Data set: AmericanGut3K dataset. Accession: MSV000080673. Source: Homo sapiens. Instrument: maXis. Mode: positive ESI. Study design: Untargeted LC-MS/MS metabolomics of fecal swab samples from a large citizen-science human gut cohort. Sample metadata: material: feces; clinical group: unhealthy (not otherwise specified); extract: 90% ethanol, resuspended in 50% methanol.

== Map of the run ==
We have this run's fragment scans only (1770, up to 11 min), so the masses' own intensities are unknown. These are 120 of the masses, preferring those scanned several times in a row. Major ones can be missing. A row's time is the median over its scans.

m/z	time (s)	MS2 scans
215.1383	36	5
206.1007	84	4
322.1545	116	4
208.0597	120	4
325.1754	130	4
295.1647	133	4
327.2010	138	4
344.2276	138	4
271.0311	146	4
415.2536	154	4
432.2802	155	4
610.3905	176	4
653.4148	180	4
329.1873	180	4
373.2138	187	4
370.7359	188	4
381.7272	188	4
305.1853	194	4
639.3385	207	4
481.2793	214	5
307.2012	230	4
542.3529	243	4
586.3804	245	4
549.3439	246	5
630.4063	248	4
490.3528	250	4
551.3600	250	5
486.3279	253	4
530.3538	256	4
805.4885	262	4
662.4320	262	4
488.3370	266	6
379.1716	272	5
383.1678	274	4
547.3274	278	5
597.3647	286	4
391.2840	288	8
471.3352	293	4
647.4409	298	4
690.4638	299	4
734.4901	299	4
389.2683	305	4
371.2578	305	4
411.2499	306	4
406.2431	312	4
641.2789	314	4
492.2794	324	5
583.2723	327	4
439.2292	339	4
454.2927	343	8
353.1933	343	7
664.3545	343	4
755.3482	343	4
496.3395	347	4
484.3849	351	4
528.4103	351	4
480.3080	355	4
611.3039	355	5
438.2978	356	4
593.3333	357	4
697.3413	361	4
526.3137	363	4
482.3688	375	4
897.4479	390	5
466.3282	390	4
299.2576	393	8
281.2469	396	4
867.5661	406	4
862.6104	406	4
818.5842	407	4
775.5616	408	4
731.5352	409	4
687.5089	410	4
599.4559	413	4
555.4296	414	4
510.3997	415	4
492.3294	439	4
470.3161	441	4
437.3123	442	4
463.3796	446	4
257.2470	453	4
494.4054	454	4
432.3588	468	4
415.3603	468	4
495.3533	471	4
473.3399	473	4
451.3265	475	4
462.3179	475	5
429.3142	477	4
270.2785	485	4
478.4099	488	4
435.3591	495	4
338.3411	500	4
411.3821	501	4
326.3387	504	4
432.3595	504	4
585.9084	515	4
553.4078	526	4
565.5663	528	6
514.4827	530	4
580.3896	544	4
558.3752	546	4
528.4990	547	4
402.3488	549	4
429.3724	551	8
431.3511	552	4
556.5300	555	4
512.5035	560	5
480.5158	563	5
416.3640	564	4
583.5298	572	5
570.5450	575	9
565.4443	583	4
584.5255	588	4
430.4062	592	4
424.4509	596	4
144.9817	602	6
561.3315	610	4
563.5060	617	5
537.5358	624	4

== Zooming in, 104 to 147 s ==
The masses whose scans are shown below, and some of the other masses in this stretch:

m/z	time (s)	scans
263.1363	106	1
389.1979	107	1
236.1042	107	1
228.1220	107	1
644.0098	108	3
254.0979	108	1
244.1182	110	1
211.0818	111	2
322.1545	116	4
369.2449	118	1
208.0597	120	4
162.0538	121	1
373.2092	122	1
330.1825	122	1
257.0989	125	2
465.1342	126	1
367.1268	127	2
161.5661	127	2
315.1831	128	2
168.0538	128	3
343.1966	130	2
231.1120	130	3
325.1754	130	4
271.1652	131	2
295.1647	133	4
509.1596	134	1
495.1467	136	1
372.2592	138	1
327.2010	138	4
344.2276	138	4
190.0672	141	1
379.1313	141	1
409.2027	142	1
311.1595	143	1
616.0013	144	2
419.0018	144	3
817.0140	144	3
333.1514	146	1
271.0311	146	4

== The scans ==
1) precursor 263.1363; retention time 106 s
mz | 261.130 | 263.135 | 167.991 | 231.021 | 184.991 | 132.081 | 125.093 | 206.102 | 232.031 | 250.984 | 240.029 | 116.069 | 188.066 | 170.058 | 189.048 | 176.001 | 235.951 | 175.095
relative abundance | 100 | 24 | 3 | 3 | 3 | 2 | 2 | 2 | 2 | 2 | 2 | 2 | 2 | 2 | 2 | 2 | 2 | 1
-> Best ion formula, uncertain: C12H20N2NaO3+. This ion alone may not settle the call.

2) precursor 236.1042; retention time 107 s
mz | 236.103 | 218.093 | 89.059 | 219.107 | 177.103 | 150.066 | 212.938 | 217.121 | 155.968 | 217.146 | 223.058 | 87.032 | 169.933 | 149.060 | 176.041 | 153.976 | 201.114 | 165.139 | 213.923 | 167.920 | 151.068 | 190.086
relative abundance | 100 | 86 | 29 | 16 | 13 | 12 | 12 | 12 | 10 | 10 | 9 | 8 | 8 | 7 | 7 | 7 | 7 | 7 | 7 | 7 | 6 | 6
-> Neutral losses: H2O to 218.093. Best ion formula, uncertain: C11H14N3O3+. This scan alone may not settle the call.

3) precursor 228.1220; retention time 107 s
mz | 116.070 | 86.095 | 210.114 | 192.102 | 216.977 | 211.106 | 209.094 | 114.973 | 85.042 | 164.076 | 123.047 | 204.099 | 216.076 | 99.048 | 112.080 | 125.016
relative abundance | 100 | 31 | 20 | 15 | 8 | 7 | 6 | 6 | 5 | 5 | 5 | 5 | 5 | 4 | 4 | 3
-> Neutral losses: 2 H2O to 192.102. Fragments: 192.102 C11H14NO2+, 116.070 C5H10NO2+. Best ion formula, uncertain: C11H18NO4+.

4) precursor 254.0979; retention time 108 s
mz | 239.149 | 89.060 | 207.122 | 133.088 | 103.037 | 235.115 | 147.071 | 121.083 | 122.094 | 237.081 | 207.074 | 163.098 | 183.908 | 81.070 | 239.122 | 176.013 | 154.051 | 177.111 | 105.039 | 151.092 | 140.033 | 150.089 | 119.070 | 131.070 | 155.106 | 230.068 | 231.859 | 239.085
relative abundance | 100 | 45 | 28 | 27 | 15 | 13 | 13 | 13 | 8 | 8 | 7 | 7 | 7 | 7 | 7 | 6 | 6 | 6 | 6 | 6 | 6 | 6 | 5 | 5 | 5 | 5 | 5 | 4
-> By mass alone: 119.070 C5H11O3+, 89.060 C4H9O2+, 81.070 C6H9+. Often a marker: 89.060 (polyethylene glycol unit); isomers are possible.

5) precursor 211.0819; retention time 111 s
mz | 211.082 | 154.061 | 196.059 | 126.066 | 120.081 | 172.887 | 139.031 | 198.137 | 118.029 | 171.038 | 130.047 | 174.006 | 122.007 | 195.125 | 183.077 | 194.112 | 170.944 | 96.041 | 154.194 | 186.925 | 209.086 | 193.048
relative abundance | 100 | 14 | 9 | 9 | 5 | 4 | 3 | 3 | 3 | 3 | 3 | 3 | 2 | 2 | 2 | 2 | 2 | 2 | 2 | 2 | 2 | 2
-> Assigned ions: 154.061 C6H8N3O2+, 126.066 C5H8N3O+, 118.029 C7H4NO+. Tentatively 1,3,7-trimethyluric acid, Cn1c(=O)c2c(nc(O)n2C)n(C)c1=O or a related isomer (C8H10N4O3, [M+H]+).

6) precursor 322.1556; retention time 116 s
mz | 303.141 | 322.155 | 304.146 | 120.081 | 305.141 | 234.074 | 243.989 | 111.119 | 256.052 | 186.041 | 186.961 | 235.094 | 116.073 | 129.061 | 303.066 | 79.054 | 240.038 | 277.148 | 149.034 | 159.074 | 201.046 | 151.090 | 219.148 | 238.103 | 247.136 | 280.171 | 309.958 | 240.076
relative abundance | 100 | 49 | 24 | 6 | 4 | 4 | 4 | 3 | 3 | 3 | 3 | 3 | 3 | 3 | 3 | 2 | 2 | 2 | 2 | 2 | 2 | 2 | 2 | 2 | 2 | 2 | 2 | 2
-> Best ion formula, uncertain: C19H20N3O2+. This scan alone may not settle the call.

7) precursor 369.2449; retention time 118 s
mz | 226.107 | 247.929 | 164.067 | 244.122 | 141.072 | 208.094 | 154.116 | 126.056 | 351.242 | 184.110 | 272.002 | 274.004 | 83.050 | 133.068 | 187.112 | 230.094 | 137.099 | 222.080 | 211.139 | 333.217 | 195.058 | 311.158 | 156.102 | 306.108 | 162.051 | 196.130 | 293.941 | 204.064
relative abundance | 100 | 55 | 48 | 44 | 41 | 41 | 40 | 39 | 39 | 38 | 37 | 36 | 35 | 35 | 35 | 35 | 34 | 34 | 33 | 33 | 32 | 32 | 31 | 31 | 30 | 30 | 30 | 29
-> By mass alone: 156.102 C8H14NO2+, 83.050 C5H7O+.

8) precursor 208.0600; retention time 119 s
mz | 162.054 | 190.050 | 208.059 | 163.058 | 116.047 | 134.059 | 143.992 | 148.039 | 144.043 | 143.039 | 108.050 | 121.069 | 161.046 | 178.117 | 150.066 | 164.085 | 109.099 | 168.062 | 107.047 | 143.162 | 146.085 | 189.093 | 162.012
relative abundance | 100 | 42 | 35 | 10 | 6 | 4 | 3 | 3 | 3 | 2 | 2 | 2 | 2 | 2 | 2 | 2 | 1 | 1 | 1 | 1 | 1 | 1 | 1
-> Neutral losses: H2O to 190.050, CH2O2 to 162.054. Ion C10H10NO4+, likely [M+H]+ of C10H9NO4; structure open. This scan alone may not settle the call.

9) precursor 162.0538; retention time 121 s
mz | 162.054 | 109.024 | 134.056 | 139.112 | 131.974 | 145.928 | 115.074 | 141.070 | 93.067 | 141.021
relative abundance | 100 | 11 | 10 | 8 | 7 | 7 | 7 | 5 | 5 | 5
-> Best ion formula, uncertain: C9H8NO2+. This scan alone may not settle the call.

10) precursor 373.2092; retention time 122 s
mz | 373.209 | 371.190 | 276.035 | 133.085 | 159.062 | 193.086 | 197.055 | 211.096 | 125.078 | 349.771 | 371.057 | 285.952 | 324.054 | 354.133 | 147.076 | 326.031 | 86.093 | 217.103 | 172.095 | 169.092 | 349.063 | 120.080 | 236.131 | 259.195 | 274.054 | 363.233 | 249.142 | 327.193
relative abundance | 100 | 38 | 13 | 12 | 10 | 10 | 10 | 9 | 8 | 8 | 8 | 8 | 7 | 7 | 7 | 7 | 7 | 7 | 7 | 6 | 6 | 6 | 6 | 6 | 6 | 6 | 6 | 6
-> By mass alone: 147.076 C5H11N2O3+, 120.080 C8H10N+. Often a marker: 120.080 (phenylalanine immonium); isomers are possible.

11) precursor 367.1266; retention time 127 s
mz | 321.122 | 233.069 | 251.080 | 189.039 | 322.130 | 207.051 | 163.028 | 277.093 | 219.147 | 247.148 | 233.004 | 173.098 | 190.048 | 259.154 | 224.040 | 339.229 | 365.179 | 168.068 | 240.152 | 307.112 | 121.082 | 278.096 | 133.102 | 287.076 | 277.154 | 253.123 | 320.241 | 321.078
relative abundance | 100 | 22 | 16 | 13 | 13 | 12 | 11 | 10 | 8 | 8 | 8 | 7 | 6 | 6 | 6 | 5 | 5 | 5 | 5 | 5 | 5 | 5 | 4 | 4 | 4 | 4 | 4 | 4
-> Neutral losses: CH2O2 to 321.122. Ion C20H19N2O5+, likely [M+H]+ of C20H18N2O5; structure open. This scan alone may not settle the call.

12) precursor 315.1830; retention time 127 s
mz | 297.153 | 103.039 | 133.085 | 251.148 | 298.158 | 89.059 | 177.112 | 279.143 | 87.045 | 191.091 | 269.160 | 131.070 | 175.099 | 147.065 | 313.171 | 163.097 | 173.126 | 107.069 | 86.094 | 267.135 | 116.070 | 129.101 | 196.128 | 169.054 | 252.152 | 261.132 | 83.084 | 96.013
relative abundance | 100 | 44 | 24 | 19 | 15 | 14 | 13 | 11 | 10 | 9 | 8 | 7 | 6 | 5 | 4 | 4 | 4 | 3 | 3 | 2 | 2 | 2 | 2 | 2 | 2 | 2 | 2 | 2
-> Probably not a sample metabolite as such: magnesium adduct ion, MgC15H31O3S+.

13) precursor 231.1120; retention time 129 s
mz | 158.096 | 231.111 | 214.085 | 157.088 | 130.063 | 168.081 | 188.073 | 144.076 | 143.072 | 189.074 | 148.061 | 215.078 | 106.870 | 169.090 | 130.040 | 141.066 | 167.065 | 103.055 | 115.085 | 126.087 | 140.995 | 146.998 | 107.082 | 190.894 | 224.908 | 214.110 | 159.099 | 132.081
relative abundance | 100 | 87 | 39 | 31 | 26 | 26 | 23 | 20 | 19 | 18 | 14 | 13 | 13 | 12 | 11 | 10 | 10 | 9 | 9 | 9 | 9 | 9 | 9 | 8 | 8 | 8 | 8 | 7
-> Neutral losses: NH3 to 214.085. Formula candidates: C13H15N2O2+ 0.91. The first would be C13H14N2O2 as [M+H]+. Assuming C13H15N2O2+: fragments: 214.085 C13H12NO2+, 168.081 C12H10N+, 158.096 C11H12N+, 141.066 C6H9N2O2+. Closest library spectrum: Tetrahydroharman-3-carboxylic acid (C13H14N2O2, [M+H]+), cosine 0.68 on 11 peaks; too weak to name it.

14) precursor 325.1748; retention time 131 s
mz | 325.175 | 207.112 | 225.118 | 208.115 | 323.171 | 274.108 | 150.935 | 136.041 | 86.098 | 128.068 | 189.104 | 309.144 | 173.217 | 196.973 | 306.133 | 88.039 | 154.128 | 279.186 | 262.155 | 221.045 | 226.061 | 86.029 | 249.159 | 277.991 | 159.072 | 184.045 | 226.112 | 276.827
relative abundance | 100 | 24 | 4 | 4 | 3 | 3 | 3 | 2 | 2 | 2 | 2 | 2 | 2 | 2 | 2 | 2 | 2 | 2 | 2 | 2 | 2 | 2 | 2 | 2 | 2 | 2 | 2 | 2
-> Ion C16H25N2O5+, likely [M+H]+ of C16H24N2O5; structure open. This scan alone may not settle the call.

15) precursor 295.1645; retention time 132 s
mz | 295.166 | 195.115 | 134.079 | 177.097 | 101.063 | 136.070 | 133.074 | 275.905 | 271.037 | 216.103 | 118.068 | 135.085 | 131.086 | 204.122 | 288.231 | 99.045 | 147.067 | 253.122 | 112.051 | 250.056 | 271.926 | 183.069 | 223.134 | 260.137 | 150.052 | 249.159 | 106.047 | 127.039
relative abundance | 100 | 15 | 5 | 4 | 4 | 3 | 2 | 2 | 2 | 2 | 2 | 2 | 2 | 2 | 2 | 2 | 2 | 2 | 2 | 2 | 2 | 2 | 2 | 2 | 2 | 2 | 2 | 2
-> Neutral losses: CH2O2 to 249.159. Best ion formula, uncertain: C15H23N2O4+. This scan alone may not settle the call.

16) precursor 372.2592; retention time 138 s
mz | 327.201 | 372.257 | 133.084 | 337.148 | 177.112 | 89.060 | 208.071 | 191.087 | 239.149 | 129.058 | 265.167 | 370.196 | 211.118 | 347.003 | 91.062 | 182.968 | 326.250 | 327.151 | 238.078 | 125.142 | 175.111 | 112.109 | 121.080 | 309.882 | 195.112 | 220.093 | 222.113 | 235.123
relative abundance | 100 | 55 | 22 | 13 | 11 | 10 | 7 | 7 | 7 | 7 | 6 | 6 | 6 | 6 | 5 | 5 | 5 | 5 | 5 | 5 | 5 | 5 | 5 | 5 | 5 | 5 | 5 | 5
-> Neutral losses: C2H7N to 327.201. By mass alone: 89.060 C4H9O2+.

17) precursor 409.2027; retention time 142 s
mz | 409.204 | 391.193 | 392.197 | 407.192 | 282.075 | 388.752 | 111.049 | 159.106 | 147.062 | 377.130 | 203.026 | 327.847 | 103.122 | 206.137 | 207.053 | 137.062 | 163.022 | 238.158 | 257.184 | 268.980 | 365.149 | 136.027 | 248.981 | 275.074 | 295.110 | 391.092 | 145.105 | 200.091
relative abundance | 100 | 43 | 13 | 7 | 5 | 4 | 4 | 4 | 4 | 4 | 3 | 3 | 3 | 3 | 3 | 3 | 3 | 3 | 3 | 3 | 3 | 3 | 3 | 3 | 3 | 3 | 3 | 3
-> Neutral losses: H2O to 391.193. By mass alone: 103.122 C5H15N2+.

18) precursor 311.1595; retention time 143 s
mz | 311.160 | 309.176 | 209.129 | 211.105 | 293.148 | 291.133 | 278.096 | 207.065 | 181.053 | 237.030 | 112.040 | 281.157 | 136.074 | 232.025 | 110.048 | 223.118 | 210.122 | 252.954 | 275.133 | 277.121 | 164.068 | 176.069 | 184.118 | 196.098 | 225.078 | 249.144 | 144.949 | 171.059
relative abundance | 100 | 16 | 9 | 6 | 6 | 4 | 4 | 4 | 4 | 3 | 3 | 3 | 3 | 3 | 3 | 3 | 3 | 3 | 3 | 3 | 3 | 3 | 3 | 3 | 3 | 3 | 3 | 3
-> Neutral losses: H2O to 293.148. By mass alone: 112.040 C5H6NO2+.

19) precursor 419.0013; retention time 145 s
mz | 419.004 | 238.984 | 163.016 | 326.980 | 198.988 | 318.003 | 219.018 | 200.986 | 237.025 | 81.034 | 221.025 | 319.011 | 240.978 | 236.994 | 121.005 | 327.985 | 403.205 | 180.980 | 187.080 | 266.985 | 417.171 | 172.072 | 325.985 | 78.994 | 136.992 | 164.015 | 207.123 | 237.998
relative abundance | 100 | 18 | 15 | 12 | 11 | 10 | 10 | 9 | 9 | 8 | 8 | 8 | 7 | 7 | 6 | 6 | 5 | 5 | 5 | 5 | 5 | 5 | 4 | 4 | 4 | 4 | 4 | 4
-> Tentatively Sucralose, OCC1OC(OC2(CCl)OC(CCl)C(O)C2O)C(O)C(O)C1Cl or a related isomer (C12H19Cl3O8, [M+Na]+). This scan alone may not settle the call.

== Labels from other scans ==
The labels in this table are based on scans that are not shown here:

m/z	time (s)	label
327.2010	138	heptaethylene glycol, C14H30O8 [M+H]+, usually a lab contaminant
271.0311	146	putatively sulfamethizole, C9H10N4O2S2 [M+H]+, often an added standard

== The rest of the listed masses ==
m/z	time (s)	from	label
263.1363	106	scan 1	tentatively C12H20N2NaO3+
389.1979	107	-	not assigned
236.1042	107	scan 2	tentatively C11H14N3O3+
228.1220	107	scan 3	tentatively C11H18NO4+
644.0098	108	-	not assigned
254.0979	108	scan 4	not assigned
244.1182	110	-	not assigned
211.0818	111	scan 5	tentatively 1,3,7-trimethyluric acid or an isomer, C8H10N4O3 [M+H]+
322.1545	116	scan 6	tentatively C19H20N3O2+
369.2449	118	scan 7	not assigned
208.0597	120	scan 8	probably C10H9NO4 [M+H]+
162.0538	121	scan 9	tentatively C9H8NO2+
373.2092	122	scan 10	not assigned
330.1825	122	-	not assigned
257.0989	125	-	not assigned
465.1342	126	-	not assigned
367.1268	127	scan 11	probably C20H18N2O5 [M+H]+
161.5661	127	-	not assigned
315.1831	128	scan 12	probably a magnesium adduct ion
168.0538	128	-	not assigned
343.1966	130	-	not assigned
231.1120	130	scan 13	not assigned
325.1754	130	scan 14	probably C16H24N2O5 [M+H]+
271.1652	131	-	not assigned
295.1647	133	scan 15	tentatively C15H23N2O4+
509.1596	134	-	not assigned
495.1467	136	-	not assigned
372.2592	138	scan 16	not assigned
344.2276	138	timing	probably [M+NH4]+ of the molecule that gives 327.2010 (heptaethylene glycol), usually a lab contaminant
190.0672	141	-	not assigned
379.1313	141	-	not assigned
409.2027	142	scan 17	not assigned
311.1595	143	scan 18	not assigned
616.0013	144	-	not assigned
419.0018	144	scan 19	tentatively Sucralose or an isomer, C12H19Cl3O8 [M+Na]+
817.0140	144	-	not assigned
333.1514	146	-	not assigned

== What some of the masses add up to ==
- At 138 s, 2 masses probably come from one molecule, heptaethylene glycol (C14H30O8), usually a lab contaminant: 327.2010 [M+H]+ and 344.2276 [M+NH4]+.